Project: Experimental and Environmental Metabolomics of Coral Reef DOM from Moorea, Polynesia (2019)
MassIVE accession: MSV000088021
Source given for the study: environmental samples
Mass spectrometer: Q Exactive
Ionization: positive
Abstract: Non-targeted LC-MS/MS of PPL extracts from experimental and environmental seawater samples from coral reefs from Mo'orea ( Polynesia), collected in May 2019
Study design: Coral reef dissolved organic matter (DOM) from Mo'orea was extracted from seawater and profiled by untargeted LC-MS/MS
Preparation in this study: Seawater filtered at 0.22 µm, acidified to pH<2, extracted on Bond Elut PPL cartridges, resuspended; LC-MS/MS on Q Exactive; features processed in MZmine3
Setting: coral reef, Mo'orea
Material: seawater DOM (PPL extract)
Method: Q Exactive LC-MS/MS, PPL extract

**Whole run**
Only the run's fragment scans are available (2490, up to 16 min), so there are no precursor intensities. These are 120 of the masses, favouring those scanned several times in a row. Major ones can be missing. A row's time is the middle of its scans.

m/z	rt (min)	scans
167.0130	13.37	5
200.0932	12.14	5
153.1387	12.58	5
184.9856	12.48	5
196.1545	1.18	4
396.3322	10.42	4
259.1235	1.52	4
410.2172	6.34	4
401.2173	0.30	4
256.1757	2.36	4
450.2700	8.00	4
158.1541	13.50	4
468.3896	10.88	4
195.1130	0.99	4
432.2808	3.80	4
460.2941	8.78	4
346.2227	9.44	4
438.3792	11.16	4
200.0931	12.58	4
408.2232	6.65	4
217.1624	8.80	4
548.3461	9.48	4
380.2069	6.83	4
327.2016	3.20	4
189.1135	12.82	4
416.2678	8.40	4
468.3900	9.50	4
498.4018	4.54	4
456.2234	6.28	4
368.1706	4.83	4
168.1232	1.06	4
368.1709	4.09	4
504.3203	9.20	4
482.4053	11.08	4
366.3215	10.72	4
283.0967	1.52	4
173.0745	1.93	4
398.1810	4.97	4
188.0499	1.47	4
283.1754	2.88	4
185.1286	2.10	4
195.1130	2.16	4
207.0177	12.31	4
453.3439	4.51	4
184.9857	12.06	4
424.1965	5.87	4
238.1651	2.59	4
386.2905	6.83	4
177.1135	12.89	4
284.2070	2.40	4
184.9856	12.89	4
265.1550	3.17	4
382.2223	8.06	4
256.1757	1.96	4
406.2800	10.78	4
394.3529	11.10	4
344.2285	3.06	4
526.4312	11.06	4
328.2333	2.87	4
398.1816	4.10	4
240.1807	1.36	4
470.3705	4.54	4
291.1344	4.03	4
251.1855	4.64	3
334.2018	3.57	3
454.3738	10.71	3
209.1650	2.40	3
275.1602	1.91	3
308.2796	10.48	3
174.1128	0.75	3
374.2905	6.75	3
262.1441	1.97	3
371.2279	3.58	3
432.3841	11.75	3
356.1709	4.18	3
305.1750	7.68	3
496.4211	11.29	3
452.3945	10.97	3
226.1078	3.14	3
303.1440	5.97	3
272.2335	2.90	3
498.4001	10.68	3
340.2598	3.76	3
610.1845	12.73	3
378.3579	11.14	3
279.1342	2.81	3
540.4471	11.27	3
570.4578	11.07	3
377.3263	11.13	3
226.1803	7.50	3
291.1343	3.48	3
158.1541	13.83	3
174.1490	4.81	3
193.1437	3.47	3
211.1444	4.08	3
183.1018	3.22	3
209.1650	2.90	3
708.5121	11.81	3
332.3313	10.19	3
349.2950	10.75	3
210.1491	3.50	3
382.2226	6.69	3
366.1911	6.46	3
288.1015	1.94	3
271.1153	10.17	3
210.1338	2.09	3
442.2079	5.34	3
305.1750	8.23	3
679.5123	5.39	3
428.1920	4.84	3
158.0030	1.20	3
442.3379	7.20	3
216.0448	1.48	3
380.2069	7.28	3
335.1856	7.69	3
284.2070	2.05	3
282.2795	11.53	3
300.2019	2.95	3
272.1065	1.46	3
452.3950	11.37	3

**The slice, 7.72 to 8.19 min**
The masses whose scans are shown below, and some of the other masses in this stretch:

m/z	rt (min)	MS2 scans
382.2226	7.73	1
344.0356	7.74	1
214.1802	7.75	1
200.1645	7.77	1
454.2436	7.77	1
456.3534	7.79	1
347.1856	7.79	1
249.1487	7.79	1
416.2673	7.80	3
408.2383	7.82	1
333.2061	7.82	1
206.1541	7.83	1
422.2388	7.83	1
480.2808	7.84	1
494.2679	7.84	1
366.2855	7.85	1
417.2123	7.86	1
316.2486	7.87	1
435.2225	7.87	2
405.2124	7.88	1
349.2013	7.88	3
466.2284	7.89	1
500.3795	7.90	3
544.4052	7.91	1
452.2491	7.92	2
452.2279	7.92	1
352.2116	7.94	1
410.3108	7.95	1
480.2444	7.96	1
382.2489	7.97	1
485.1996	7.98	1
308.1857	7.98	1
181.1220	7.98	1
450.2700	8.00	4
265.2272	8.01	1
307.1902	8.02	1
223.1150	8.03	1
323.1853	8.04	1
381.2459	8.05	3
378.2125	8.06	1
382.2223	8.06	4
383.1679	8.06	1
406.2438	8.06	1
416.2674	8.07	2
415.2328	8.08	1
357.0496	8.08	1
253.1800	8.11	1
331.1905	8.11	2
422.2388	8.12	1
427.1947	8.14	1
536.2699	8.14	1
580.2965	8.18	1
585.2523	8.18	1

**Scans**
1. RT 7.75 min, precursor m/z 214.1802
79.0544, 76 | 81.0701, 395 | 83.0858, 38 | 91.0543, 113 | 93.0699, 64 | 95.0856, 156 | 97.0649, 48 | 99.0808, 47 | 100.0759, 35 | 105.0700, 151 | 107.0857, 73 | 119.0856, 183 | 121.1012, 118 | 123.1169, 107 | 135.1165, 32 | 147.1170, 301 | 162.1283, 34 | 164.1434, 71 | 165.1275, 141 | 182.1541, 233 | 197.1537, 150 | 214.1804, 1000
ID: Composition C12H24NO2+; not identified further. Confidence 1.00.
Fragment ions:
- 79.0544 C6H7+
- 81.0701 C6H9+ loss of C6H15NO2
- 83.0858 C6H11+ loss of C6H13NO2
- 91.0543 C7H7+
- 93.0699 C7H9+
- 95.0856 C7H11+ loss of C5H13NO2
- 97.0649 C6H9O+ loss of C6H15NO
- 99.0808 C6H11O+ loss of C6H13NO
- 100.0759 C5H10NO+ loss of C7H14O
- 105.0700 C8H9+
- 107.0857 C8H11+
- 119.0856 C9H11+
- 121.1012 C9H13+
- 123.1169 C9H15+ loss of C3H9NO2
- 135.1165 C10H15+
- 147.1170 C11H15+
- 162.1283 C11H16N+
- 164.1434 C11H18N+
- 165.1275 C11H17O+
- 182.1541 C11H20NO+ loss of CH4O
- 197.1537 C12H21O2+ loss of NH3
- 214.1804 C12H24NO2+ (precursor)

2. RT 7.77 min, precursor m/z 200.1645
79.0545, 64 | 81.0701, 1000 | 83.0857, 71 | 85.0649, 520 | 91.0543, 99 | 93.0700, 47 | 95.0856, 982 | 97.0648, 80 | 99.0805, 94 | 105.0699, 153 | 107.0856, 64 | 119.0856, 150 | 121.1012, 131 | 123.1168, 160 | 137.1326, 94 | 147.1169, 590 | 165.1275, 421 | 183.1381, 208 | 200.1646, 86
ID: Composition C11H22NO2+; not identified further. Confidence 0.96.
Fragment ions:
- 79.0545 C6H7+
- 81.0701 C6H9+ loss of C5H13NO2
- 83.0857 C6H11+ loss of C5H11NO2
- 85.0649 C5H9O+ loss of C6H13NO
- 91.0543 C7H7+
- 93.0700 C7H9+
- 95.0856 C7H11+ loss of C4H11NO2
- 97.0648 C6H9O+ loss of C5H13NO
- 99.0805 C6H11O+ loss of C5H11NO
- 105.0699 C8H9+
- 107.0856 C8H11+
- 119.0856 C9H11+
- 121.1012 C9H13+
- 123.1168 C9H15+ loss of C2H7NO2
- 137.1326 C10H17+ loss of CH5NO2
- 147.1169 C11H15+ loss of 2 H2O + NH3
- 165.1275 C11H17O+ loss of H2O + NH3
- 183.1381 C11H19O2+ loss of NH3
- 200.1646 C11H22NO2+ (precursor)

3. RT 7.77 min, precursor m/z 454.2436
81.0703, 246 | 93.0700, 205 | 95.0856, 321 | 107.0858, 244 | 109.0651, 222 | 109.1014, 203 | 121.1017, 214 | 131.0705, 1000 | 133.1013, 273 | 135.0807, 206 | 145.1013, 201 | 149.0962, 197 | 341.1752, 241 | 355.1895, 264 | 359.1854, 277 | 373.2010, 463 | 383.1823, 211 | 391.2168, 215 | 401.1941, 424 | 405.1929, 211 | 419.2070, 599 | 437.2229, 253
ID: C23H36NO8+; most likely C23H32O8 as [M+NH4]+. No structure assigned. Confidence 0.96.
Fragment ions:
- 81.0703 C6H9+
- 93.0700 C7H9+
- 95.0856 C7H11+
- 107.0858 C8H11+
- 109.0651 C7H9O+
- 109.1014 C8H13+
- 121.1017 C9H13+
- 131.0705 C6H11O3+
- 133.1013 C10H13+
- 135.0807 C9H11O+
- 145.1013 C11H13+
- 149.0962 C10H13O+
- 341.1752 C21H25O4+
- 359.1854 C21H27O5+
- 373.2010 C22H29O5+
- 419.2070 C23H31O7+ loss of H2O + NH3

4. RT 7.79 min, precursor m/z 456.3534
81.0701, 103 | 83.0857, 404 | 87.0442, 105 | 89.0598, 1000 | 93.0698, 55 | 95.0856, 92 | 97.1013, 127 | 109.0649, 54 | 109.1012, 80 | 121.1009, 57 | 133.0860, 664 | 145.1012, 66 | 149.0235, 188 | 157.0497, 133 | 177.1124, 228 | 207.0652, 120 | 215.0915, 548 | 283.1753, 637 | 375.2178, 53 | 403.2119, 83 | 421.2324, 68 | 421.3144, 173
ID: C22H50NO8+; most likely C22H46O8 as [M+NH4]+. No structure assigned. Confidence 0.93.
Chance of each structure for C22H46O8 [M+NH4]+:
- CCCCCCCCC(O)COCCOCCOCCOCCOCCOCCO, p=13%
- OCCCCCCCCCCOCCOCCOCCOCCOCCOCCO (in silico), p=4%
- none of these, p=83%
Fragment ions:
- 81.0701 C6H9+
- 83.0857 C6H11+
- 87.0442 C4H7O2+
- 89.0598 C4H9O2+
- 93.0698 C7H9+
- 95.0856 C7H11+
- 97.1013 C7H13+
- 109.0649 C7H9O+
- 109.1012 C8H13+
- 121.1009 C9H13+
- 133.0860 C6H13O3+
- 145.1012 C11H13+
- 157.0497 C7H9O4+
- 177.1124 C8H17O4+
- 215.0915 C10H15O5+
- 283.1753 C12H27O7+ loss of C10H23NO

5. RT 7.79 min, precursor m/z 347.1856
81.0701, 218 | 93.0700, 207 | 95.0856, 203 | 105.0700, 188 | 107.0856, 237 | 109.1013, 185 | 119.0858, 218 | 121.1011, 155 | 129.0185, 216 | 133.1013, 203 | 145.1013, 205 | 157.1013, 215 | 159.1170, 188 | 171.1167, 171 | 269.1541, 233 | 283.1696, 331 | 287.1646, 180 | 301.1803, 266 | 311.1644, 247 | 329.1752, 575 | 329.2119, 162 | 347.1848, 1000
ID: Composition C20H27O5+; not identified further. Confidence 1.00.
Fragment ions:
- 81.0701 C6H9+
- 93.0700 C7H9+
- 95.0856 C7H11+
- 105.0700 C8H9+
- 107.0856 C8H11+
- 109.1013 C8H13+
- 119.0858 C9H11+
- 121.1011 C9H13+
- 129.0185 C5H5O4+
- 133.1013 C10H13+
- 145.1013 C11H13+
- 157.1013 C12H13+ loss of C8H14O5
- 159.1170 C12H15+ loss of C8H12O5
- 171.1167 C13H15+ loss of C7H12O5
- 269.1541 C18H21O2+ loss of C2H6O3
- 283.1696 C19H23O2+ loss of CH2O2 + H2O
- 287.1646 C18H23O3+ loss of C2H4O2
- 301.1803 C19H25O3+ loss of CH2O2
- 311.1644 C20H23O3+ loss of 2 H2O
- 329.1752 C20H25O4+ loss of H2O
- 347.1848 C20H27O5+ (precursor)

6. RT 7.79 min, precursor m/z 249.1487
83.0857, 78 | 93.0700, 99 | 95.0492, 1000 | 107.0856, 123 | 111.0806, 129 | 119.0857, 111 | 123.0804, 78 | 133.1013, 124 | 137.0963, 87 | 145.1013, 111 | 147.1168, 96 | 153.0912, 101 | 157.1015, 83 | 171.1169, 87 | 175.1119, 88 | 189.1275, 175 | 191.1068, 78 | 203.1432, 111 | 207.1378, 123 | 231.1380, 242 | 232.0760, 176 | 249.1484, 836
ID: C15H21O3+; most likely C15H20O3 as [M+H]+. No structure assigned. Confidence 0.80.
Fragment ions:
- 83.0857 C6H11+ loss of C9H10O3
- 93.0700 C7H9+ loss of C8H12O3
- 95.0492 C6H7O+ loss of C9H14O2
- 107.0856 C8H11+ loss of C7H10O3
- 111.0806 C7H11O+ loss of C8H10O2
- 119.0857 C9H11+ loss of C6H10O3
- 123.0804 C8H11O+ loss of C7H10O2
- 133.1013 C10H13+ loss of C5H8O3
- 137.0963 C9H13O+ loss of C6H8O2
- 145.1013 C11H13+ loss of C4H8O3
- 147.1168 C11H15+ loss of C4H6O3
- 153.0912 C9H13O2+ loss of C6H8O
- 157.1015 C12H13+ loss of C3H8O3
- 171.1169 C13H15+ loss of C2H6O3
- 175.1119 C12H15O+ loss of C3H6O2
- 189.1275 C13H17O+ loss of C2H4O2
- 191.1068 C12H15O2+ loss of C3H6O
- 203.1432 C14H19O+ loss of CH2O2
- 207.1378 C13H19O2+ loss of C2H2O
- 231.1380 C15H19O2+ loss of H2O
- 249.1484 C15H21O3+ (precursor)

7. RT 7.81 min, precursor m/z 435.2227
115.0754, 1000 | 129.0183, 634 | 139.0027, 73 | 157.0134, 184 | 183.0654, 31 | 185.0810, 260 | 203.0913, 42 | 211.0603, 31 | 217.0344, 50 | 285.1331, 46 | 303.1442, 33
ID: C20H35O10+; most likely C20H34O10 as [M+H]+. No structure assigned. Confidence 0.91. Class: Carboxylic acids and derivatives.
Fragment ions:
- 115.0754 C6H11O2+
- 129.0183 C5H5O4+
- 157.0134 C6H5O5+
- 185.0810 C9H13O4+
- 203.0913 C9H15O5+
- 217.0344 C8H9O7+
- 285.1331 C14H21O6+ loss of C6H14O4

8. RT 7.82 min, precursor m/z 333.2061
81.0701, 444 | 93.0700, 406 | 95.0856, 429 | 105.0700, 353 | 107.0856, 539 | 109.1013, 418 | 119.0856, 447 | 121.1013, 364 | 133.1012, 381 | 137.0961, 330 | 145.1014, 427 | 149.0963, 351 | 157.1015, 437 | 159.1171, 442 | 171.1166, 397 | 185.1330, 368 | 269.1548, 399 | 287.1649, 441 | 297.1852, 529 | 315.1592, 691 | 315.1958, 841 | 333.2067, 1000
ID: Composition C20H29O4+; not identified further. Confidence 1.00.
Fragment ions:
- 81.0701 C6H9+
- 93.0700 C7H9+
- 95.0856 C7H11+
- 105.0700 C8H9+
- 107.0856 C8H11+
- 109.1013 C8H13+
- 119.0856 C9H11+
- 121.1013 C9H13+
- 133.1012 C10H13+
- 137.0961 C9H13O+ loss of C11H16O3
- 145.1014 C11H13+ loss of C9H16O4
- 149.0963 C10H13O+ loss of C10H16O3
- 157.1015 C12H13+ loss of C8H16O4
- 159.1171 C12H15+ loss of C8H14O4
- 171.1166 C13H15+ loss of C7H14O4
- 185.1330 C14H17+ loss of C6H12O4
- 269.1548 C18H21O2+
- 287.1649 C18H23O3+ loss of C2H6O
- 297.1852 C20H25O2+ loss of 2 H2O
- 315.1958 C20H27O3+ loss of H2O
- 333.2067 C20H29O4+ (precursor)

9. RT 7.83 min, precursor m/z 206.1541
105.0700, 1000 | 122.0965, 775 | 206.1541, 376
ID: C13H20NO+; most likely C13H19NO as [M+H]+. No structure assigned. Confidence 1.00. Class: Fatty Acyls.
Chance of each structure for C13H19NO [M+H]+:
- N-(2-phenylethyl)pentanamide, CCCCC(=O)NCCc1ccccc1, p=19%
- 3-methyl-n-(2-phenylethyl)butanamide, CC(C)CC(=O)NCCc1ccccc1, p=19%
- 2-Methylbutyric acid 2-phenylethylamide, CCC(C)C(=O)NCCc1ccccc1, p=3%
- none of these, p=59%
Fragment ions:
- 105.0700 C8H9+ loss of C5H11NO
- 122.0965 C8H12N+ loss of C5H8O
- 206.1541 C13H20NO+ (precursor)

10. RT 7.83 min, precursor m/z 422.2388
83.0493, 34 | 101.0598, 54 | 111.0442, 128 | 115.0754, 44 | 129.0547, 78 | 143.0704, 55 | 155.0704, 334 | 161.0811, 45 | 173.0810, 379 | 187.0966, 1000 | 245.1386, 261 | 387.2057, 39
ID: C19H36NO9+; most likely C19H32O9 as [M+NH4]+. No structure assigned. Confidence 0.98.
Fragment ions:
- 101.0598 C5H9O2+
- 111.0442 C6H7O2+
- 115.0754 C6H11O2+
- 129.0547 C6H9O3+
- 143.0704 C7H11O3+
- 155.0704 C8H11O3+
- 161.0811 C7H13O4+
- 173.0810 C8H13O4+
- 187.0966 C9H15O4+
- 245.1386 C12H21O5+ loss of C7H15NO4

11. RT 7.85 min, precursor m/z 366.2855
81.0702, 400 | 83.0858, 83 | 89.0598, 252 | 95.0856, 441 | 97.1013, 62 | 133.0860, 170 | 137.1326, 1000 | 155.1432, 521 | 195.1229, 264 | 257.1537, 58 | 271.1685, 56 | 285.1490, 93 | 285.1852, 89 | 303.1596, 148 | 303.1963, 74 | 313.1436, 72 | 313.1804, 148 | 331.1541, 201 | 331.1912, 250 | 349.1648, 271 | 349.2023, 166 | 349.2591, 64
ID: Best ion formula, uncertain: C18H40NO6+. Confidence 0.57.
Fragment ions:
- 81.0702 C6H9+
- 83.0858 C6H11+
- 89.0598 C4H9O2+
- 95.0856 C7H11+
- 97.1013 C7H13+
- 133.0860 C6H13O3+
- 137.1326 C10H17+
- 155.1432 C10H19O+
- 195.1229 C8H19O5+ loss of C10H21NO
- 349.2591 C18H37O6+ loss of NH3

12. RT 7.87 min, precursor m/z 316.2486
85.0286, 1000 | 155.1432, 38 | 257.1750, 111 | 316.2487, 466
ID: [M+H]+ of CAR 10:0, C17H33NO4 (rule-based lipid annotation). The spectrum gives chain length, not branching or attachment site.
Fragment ions:
- 85.0286 C4H5O2+
- 257.1750 C14H25O4+ loss of C3H9N
- 316.2487 C17H34NO4+ (precursor)

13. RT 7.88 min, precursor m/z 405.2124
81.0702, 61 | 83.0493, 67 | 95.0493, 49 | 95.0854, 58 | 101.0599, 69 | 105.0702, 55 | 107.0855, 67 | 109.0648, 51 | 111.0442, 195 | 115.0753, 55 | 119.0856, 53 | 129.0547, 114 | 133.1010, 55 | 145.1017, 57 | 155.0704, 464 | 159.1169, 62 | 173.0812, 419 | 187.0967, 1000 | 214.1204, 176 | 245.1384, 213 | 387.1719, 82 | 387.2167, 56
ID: Elutes with scan 10, and the two masses fit one molecule, C19H32O9, as [M+NH4]+ there and [M+H]+ here. The ion is then C19H33O9+.
Fragment ions:
- 81.0702 C6H9+
- 83.0493 C5H7O+
- 95.0493 C6H7O+
- 95.0854 C7H11+
- 101.0599 C5H9O2+
- 105.0702 C8H9+
- 107.0855 C8H11+
- 109.0648 C7H9O+
- 111.0442 C6H7O2+
- 115.0753 C6H11O2+
- 119.0856 C9H11+
- 129.0547 C6H9O3+
- 133.1010 C10H13+
- 145.1017 C11H13+
- 155.0704 C8H11O3+
- 159.1169 C12H15+
- 173.0812 C8H13O4+
- 187.0967 C9H15O4+
- 245.1384 C12H21O5+ loss of C7H12O4

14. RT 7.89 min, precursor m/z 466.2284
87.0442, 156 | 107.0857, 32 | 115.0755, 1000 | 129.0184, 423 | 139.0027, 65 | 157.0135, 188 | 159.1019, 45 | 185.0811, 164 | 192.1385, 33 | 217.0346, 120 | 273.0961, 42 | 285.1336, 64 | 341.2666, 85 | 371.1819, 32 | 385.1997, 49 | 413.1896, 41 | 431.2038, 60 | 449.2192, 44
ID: C20H36NO11+; most likely C20H32O11 as [M+NH4]+. No structure assigned. Confidence 0.94.
Fragment ions:
- 87.0442 C4H7O2+
- 115.0755 C6H11O2+
- 129.0184 C5H5O4+
- 157.0135 C6H5O5+
- 159.1019 C8H15O3+
- 185.0811 C9H13O4+
- 217.0346 C8H9O7+
- 285.1336 C14H21O6+ loss of C6H15NO5

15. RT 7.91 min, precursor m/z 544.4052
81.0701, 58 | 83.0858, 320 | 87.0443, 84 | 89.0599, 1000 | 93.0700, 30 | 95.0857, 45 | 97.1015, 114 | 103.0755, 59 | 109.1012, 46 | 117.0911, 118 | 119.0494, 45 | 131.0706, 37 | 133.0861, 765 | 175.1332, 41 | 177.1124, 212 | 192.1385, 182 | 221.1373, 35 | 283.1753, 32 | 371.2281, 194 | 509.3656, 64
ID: C26H58NO10+; most likely C26H54O10 as [M+NH4]+. No structure assigned. Confidence 0.96.
Chance of each structure for C26H54O10 [M+NH4]+:
- CCCCCCCCC(O)COCCOCCOCCOCCOCCOCCOCCOCCO, p=34%
- OCCCCCCCCCCOCCOCCOCCOCCOCCOCCOCCOCCO (in silico), p=5%
- none of these, p=61%
Fragment ions:
- 81.0701 C6H9+
- 83.0858 C6H11+
- 87.0443 C4H7O2+
- 89.0599 C4H9O2+
- 95.0857 C7H11+
- 97.1015 C7H13+
- 103.0755 C5H11O2+
- 109.1012 C8H13+
- 117.0911 C6H13O2+
- 119.0494 C8H7O+
- 133.0861 C6H13O3+
- 175.1332 C9H19O3+
- 177.1124 C8H17O4+
- 192.1385 C12H18NO+
- 371.2281 C16H35O9+ loss of C10H23NO

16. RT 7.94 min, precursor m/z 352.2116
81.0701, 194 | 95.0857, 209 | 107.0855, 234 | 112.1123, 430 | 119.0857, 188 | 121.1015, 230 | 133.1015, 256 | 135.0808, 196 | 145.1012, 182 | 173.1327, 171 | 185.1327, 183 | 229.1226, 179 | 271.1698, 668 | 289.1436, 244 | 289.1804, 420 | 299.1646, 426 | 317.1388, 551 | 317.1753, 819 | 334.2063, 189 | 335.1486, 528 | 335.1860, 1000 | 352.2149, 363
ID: Composition C19H30NO5+; not identified further. Confidence 1.00.
Fragment ions:
- 81.0701 C6H9+
- 95.0857 C7H11+
- 107.0855 C8H11+
- 119.0857 C9H11+
- 121.1015 C9H13+
- 133.1015 C10H13+
- 135.0808 C9H11O+
- 145.1012 C11H13+
- 173.1327 C13H17+ loss of C6H13NO5
- 185.1327 C14H17+ loss of C5H13NO5
- 271.1698 C18H23O2+
- 289.1436 C17H21O4+
- 289.1804 C18H25O3+ loss of CH5NO2
- 299.1646 C19H23O3+ loss of 2 H2O + NH3
- 317.1753 C19H25O4+ loss of H2O + NH3
- 335.1860 C19H27O5+ loss of NH3
- 352.2149 C19H30NO5+ (precursor)

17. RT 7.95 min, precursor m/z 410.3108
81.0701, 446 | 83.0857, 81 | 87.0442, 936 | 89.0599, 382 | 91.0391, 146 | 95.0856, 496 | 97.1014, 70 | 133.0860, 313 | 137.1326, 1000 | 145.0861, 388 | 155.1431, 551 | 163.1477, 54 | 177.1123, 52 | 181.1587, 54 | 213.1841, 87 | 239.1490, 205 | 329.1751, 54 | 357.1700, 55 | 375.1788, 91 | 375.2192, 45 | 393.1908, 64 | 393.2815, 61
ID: C20H44NO7+; most likely C20H40O7 as [M+NH4]+. No structure assigned. Confidence 0.95.
Fragment ions:
- 81.0701 C6H9+
- 83.0857 C6H11+
- 87.0442 C4H7O2+
- 89.0599 C4H9O2+
- 91.0391 C3H7O3+
- 95.0856 C7H11+
- 97.1014 C7H13+
- 133.0860 C6H13O3+
- 137.1326 C10H17+
- 145.0861 C7H13O3+
- 155.1431 C10H19O+
- 163.1477 C12H19+
- 177.1123 C8H17O4+
- 181.1587 C12H21O+
- 239.1490 C10H23O6+ loss of C10H21NO

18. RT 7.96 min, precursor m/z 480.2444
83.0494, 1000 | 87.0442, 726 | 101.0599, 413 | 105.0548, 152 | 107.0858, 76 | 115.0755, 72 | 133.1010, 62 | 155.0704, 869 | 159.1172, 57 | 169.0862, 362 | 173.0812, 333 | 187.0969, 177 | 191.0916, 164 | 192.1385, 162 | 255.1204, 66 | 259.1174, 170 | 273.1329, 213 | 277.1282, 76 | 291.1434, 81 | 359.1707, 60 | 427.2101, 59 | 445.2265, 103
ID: C21H38NO11+; most likely C21H34O11 as [M+NH4]+. No structure assigned. Confidence 0.99.
Fragment ions:
- 83.0494 C5H7O+
- 87.0442 C4H7O2+
- 101.0599 C5H9O2+
- 105.0548 C4H9O3+
- 107.0858 C8H11+
- 115.0755 C6H11O2+
- 133.1010 C10H13+
- 155.0704 C8H11O3+
- 159.1172 C12H15+
- 169.0862 C9H13O3+
- 173.0812 C8H13O4+
- 187.0969 C9H15O4+
- 191.0916 C8H15O5+
- 192.1385 C12H18NO+
- 259.1174 C12H19O6+
- 273.1329 C13H21O6+
- 277.1282 C12H21O7+
- 291.1434 C13H23O7+ loss of C8H15NO4
- 359.1707 C17H27O8+ loss of C4H11NO3

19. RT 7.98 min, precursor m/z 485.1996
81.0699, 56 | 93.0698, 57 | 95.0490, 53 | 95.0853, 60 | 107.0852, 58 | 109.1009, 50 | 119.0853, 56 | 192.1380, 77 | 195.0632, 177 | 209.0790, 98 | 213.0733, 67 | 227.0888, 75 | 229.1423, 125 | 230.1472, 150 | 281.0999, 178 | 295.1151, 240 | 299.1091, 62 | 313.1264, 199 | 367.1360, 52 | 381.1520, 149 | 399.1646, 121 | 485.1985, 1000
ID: Comes out with scan 18, and together they fit one molecule, C21H34O11, as [M+NH4]+ there and [M+Na]+ here. The ion is then C21H34NaO11+.
Chance of each structure for C21H34O11 [M+Na]+:
- COC(=O)CC(C)OC(=O)CC(C)OC(=O)CC(C)OC(=O)CC(C)OC(=O)CC(C)O (in silico), p=13%
- none of these, p=87%
Fragment ions:
- 81.0699 C6H9+
- 93.0698 C7H9+
- 95.0490 C6H7O+
- 95.0853 C7H11+
- 107.0852 C8H11+
- 109.1009 C8H13+
- 119.0853 C9H11+
- 195.0632 C8H12NaO4+
- 209.0790 C9H14NaO4+
- 213.0733 C8H14NaO5+
- 227.0888 C9H16NaO5+
- 229.1423 C10H22NaO4+
- 281.0999 C12H18NaO6+
- 295.1151 C13H20NaO6+ loss of C8H14O5
- 313.1264 C13H22NaO7+ loss of C8H12O4
- 367.1360 C16H24NaO8+ loss of C5H10O3
- 381.1520 C17H26NaO8+ loss of C4H8O3
- 399.1646 C19H27O9+
- 485.1985 C21H34NaO11+ (precursor)

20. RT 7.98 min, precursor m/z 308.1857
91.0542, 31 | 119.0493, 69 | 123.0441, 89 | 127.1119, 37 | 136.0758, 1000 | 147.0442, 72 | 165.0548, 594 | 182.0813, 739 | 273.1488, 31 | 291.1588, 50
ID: [M+H]+, C17H25NO4, CCCCCCCC(=O)NC(Cc1ccc(O)cc1)C(=O)O, Tyr-C8:0 [level 2].
Fragment ions:
- 91.0542 C7H7+ benzyl/tropylium
- 119.0493 C8H7O+ loss of C9H19NO3
- 123.0441 C7H7O2+ loss of C10H19NO2
- 127.1119 C8H15O+ (piece *C(=O)CCCCCCC)
- 136.0758 C8H10NO+ tyrosine immonium
- 147.0442 C9H7O2+ loss of C8H19NO2
- 165.0548 C9H9O3+ (piece *C(Cc1ccc(O)cc1)C(=O)O)
- 182.0813 C9H12NO3+ (piece *NC(Cc1ccc(O)cc1)C(=O)O)

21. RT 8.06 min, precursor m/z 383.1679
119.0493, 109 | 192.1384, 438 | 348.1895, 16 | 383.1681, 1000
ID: Composition C17H28NaO8+; not identified further. Another ion of the same compound would help confirm this.

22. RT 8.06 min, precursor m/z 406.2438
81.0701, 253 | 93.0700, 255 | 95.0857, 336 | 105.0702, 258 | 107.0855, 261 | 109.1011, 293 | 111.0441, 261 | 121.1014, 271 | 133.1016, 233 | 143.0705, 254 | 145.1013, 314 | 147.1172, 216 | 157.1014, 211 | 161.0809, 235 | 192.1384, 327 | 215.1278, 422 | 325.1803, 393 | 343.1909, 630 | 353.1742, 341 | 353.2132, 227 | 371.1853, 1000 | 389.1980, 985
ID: Composition C19H36NO8+; not identified further. This scan alone may not settle the call. Confidence 0.96.
Fragment ions:
- 81.0701 C6H9+
- 93.0700 C7H9+
- 95.0857 C7H11+
- 105.0702 C8H9+
- 107.0855 C8H11+
- 109.1011 C8H13+
- 111.0441 C6H7O2+
- 121.1014 C9H13+
- 133.1016 C10H13+
- 143.0705 C7H11O3+
- 145.1013 C11H13+
- 147.1172 C11H15+
- 157.1014 C12H13+
- 161.0809 C7H13O4+
- 192.1384 C12H18NO+
- 215.1278 C11H19O4+ loss of C8H17NO4

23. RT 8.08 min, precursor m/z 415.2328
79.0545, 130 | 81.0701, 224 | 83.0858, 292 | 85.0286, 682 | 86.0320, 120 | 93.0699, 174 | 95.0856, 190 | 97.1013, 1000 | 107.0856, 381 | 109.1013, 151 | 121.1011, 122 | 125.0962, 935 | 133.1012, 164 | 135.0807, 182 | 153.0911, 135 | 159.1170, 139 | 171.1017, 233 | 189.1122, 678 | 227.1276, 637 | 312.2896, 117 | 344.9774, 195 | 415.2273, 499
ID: C21H35O8+; most likely C21H34O8 as [M+H]+. No structure assigned. Confidence 0.75.
Fragment ions:
- 79.0545 C6H7+
- 81.0701 C6H9+
- 83.0858 C6H11+
- 85.0286 C4H5O2+
- 93.0699 C7H9+
- 95.0856 C7H11+
- 97.1013 C7H13+
- 107.0856 C8H11+
- 109.1013 C8H13+
- 121.1011 C9H13+
- 125.0962 C8H13O+
- 133.1012 C10H13+
- 135.0807 C9H11O+
- 153.0911 C9H13O2+
- 159.1170 C12H15+
- 171.1017 C9H15O3+
- 189.1122 C9H17O4+
- 227.1276 C12H19O4+ loss of C9H16O4

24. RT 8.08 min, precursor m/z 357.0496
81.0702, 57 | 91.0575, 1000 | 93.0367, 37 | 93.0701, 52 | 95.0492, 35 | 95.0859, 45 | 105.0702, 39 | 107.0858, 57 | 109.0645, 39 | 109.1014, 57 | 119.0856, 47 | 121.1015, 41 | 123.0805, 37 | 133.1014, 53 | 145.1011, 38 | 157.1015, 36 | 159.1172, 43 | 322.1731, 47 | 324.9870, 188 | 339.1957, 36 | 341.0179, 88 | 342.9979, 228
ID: Ranked ion formulas (unconfirmed): C15H18ClN2O2S2+, score 0.83. The first would be C15H17ClN2O2S2 as [M+H]+. Under C15H18ClN2O2S2+: assigned product ions: 341.0179 C14H14ClN2O2S2+, 159.1172 C12H15+, 133.1014 C10H13+, 121.1015 C9H13+, 119.0856 C9H11+, 109.1014 C8H13+, 107.0858 C8H11+, 95.0859 C7H11+, 93.0701 C7H9+, 91.0575 C4H11S+, 81.0702 C6H9+. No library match.

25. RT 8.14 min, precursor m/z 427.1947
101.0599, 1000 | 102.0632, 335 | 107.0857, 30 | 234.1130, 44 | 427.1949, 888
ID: C19H32NaO9+; most likely C19H32O9 as [M+Na]+. No structure assigned. Another ion of the same compound would help confirm this. Confidence 0.92.
Fragment ions:
- 101.0599 C5H9O2+
- 427.1949 C19H32NaO9+ (precursor)

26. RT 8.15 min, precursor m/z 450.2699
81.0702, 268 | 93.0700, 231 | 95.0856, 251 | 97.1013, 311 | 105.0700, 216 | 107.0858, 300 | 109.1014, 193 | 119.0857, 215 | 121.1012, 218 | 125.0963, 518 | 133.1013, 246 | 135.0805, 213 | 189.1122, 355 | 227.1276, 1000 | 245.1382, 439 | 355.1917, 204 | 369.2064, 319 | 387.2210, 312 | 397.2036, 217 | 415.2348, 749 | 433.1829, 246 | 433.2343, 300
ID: Best ion formula, uncertain: C21H40NO9+.
Fragment ions:
- 81.0702 C6H9+
- 93.0700 C7H9+
- 95.0856 C7H11+
- 97.1013 C7H13+
- 105.0700 C8H9+
- 107.0858 C8H11+
- 109.1014 C8H13+
- 119.0857 C9H11+
- 121.1012 C9H13+
- 125.0963 C8H13O+
- 133.1013 C10H13+
- 135.0805 C9H11O+
- 189.1122 C9H17O4+
- 227.1276 C12H19O4+
- 245.1382 C12H21O5+

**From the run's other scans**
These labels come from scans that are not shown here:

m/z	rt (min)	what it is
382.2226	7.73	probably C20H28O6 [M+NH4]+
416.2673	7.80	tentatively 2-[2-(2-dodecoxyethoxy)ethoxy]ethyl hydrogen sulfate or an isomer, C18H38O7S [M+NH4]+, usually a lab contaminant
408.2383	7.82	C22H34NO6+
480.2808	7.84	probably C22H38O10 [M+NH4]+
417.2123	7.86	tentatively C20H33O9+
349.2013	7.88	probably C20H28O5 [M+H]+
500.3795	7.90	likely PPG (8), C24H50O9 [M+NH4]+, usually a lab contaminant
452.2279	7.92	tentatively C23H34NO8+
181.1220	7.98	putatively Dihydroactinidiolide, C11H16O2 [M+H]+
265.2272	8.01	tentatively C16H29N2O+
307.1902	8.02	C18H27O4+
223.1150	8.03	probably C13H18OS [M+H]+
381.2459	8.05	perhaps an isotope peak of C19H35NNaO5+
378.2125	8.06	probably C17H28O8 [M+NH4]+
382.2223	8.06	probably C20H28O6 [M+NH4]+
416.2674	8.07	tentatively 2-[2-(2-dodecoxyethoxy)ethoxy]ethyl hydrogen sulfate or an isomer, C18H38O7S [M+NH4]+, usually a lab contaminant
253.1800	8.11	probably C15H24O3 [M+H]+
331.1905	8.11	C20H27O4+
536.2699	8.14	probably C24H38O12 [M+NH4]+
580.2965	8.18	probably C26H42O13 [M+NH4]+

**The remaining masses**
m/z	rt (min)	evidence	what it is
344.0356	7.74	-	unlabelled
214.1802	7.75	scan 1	C12H24NO2+
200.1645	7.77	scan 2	C11H22NO2+
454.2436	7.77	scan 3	probably C23H32O8 [M+NH4]+
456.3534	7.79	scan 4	probably C22H46O8 [M+NH4]+
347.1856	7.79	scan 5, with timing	probably [M+H-H2O]+ of the molecule that gives 382.2226 (C20H28O6)
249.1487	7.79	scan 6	probably C15H20O3 [M+H]+
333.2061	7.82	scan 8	C20H29O4+
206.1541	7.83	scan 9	probably C13H19NO [M+H]+
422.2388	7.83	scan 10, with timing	probably [M+NH4]+ of the molecule that gives 405.2124 (C19H32O9)
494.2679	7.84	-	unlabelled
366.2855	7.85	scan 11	tentatively C18H40NO6+
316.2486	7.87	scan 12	CAR 10:0, C17H33NO4 [M+H]+
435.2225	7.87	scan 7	probably C20H34O10 [M+H]+
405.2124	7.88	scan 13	probably C19H32O9 [M+H]+
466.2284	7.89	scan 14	probably C20H32O11 [M+NH4]+
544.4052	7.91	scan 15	probably C26H54O10 [M+NH4]+
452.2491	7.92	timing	probably [M+NH4]+ of the molecule that gives 435.2225 (C20H34O10)
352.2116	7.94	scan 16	C19H30NO5+
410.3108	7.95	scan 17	probably C20H40O7 [M+NH4]+
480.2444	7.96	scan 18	probably C21H34O11 [M+NH4]+
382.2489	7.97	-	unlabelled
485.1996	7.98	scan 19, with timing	probably [M+Na]+ of the molecule that gives 480.2444 (C21H34O11)
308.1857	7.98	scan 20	putatively Tyr-C8:0, C17H25NO4 [M+H]+
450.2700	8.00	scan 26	tentatively C21H40NO9+
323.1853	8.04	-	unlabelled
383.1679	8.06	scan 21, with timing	probably [M+Na]+ of the molecule that gives 378.2125 (C17H28O8)
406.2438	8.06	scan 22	probably C19H36NO8+
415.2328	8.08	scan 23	probably C21H34O8 [M+H]+
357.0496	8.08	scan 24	unlabelled
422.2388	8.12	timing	probably [M+NH4]+ of the molecule that gives 427.1947 (C19H32O9)
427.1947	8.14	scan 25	probably C19H32O9 [M+Na]+
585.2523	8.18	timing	probably [M+Na]+ of the molecule that gives 580.2965 (C26H42O13)

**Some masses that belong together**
- At 7.73 min, 2 masses probably come from one molecule, C20H28O6: 382.2226 [M+NH4]+ and 347.1856 [M+H-H2O]+.
- At 7.87 min, 2 masses probably come from one molecule, C20H34O10: 435.2225 [M+H]+ and 452.2491 [M+NH4]+.
- At 7.88 min, 2 masses probably come from one molecule, C19H32O9: 405.2124 [M+H]+ and 422.2388 [M+NH4]+.
- At 7.96 min, 2 masses probably come from one molecule, C21H34O11: 480.2444 [M+NH4]+ and 485.1996 [M+Na]+.
- At 8.06 min, 2 masses probably come from one molecule, C17H28O8: 378.2125 [M+NH4]+ and 383.1679 [M+Na]+.
- At 8.14 min, 2 masses probably come from one molecule, C19H32O9: 427.1947 [M+Na]+ and 422.2388 [M+NH4]+.
- At 8.18 min, 2 masses probably come from one molecule, C26H42O13: 580.2965 [M+NH4]+ and 585.2523 [M+Na]+.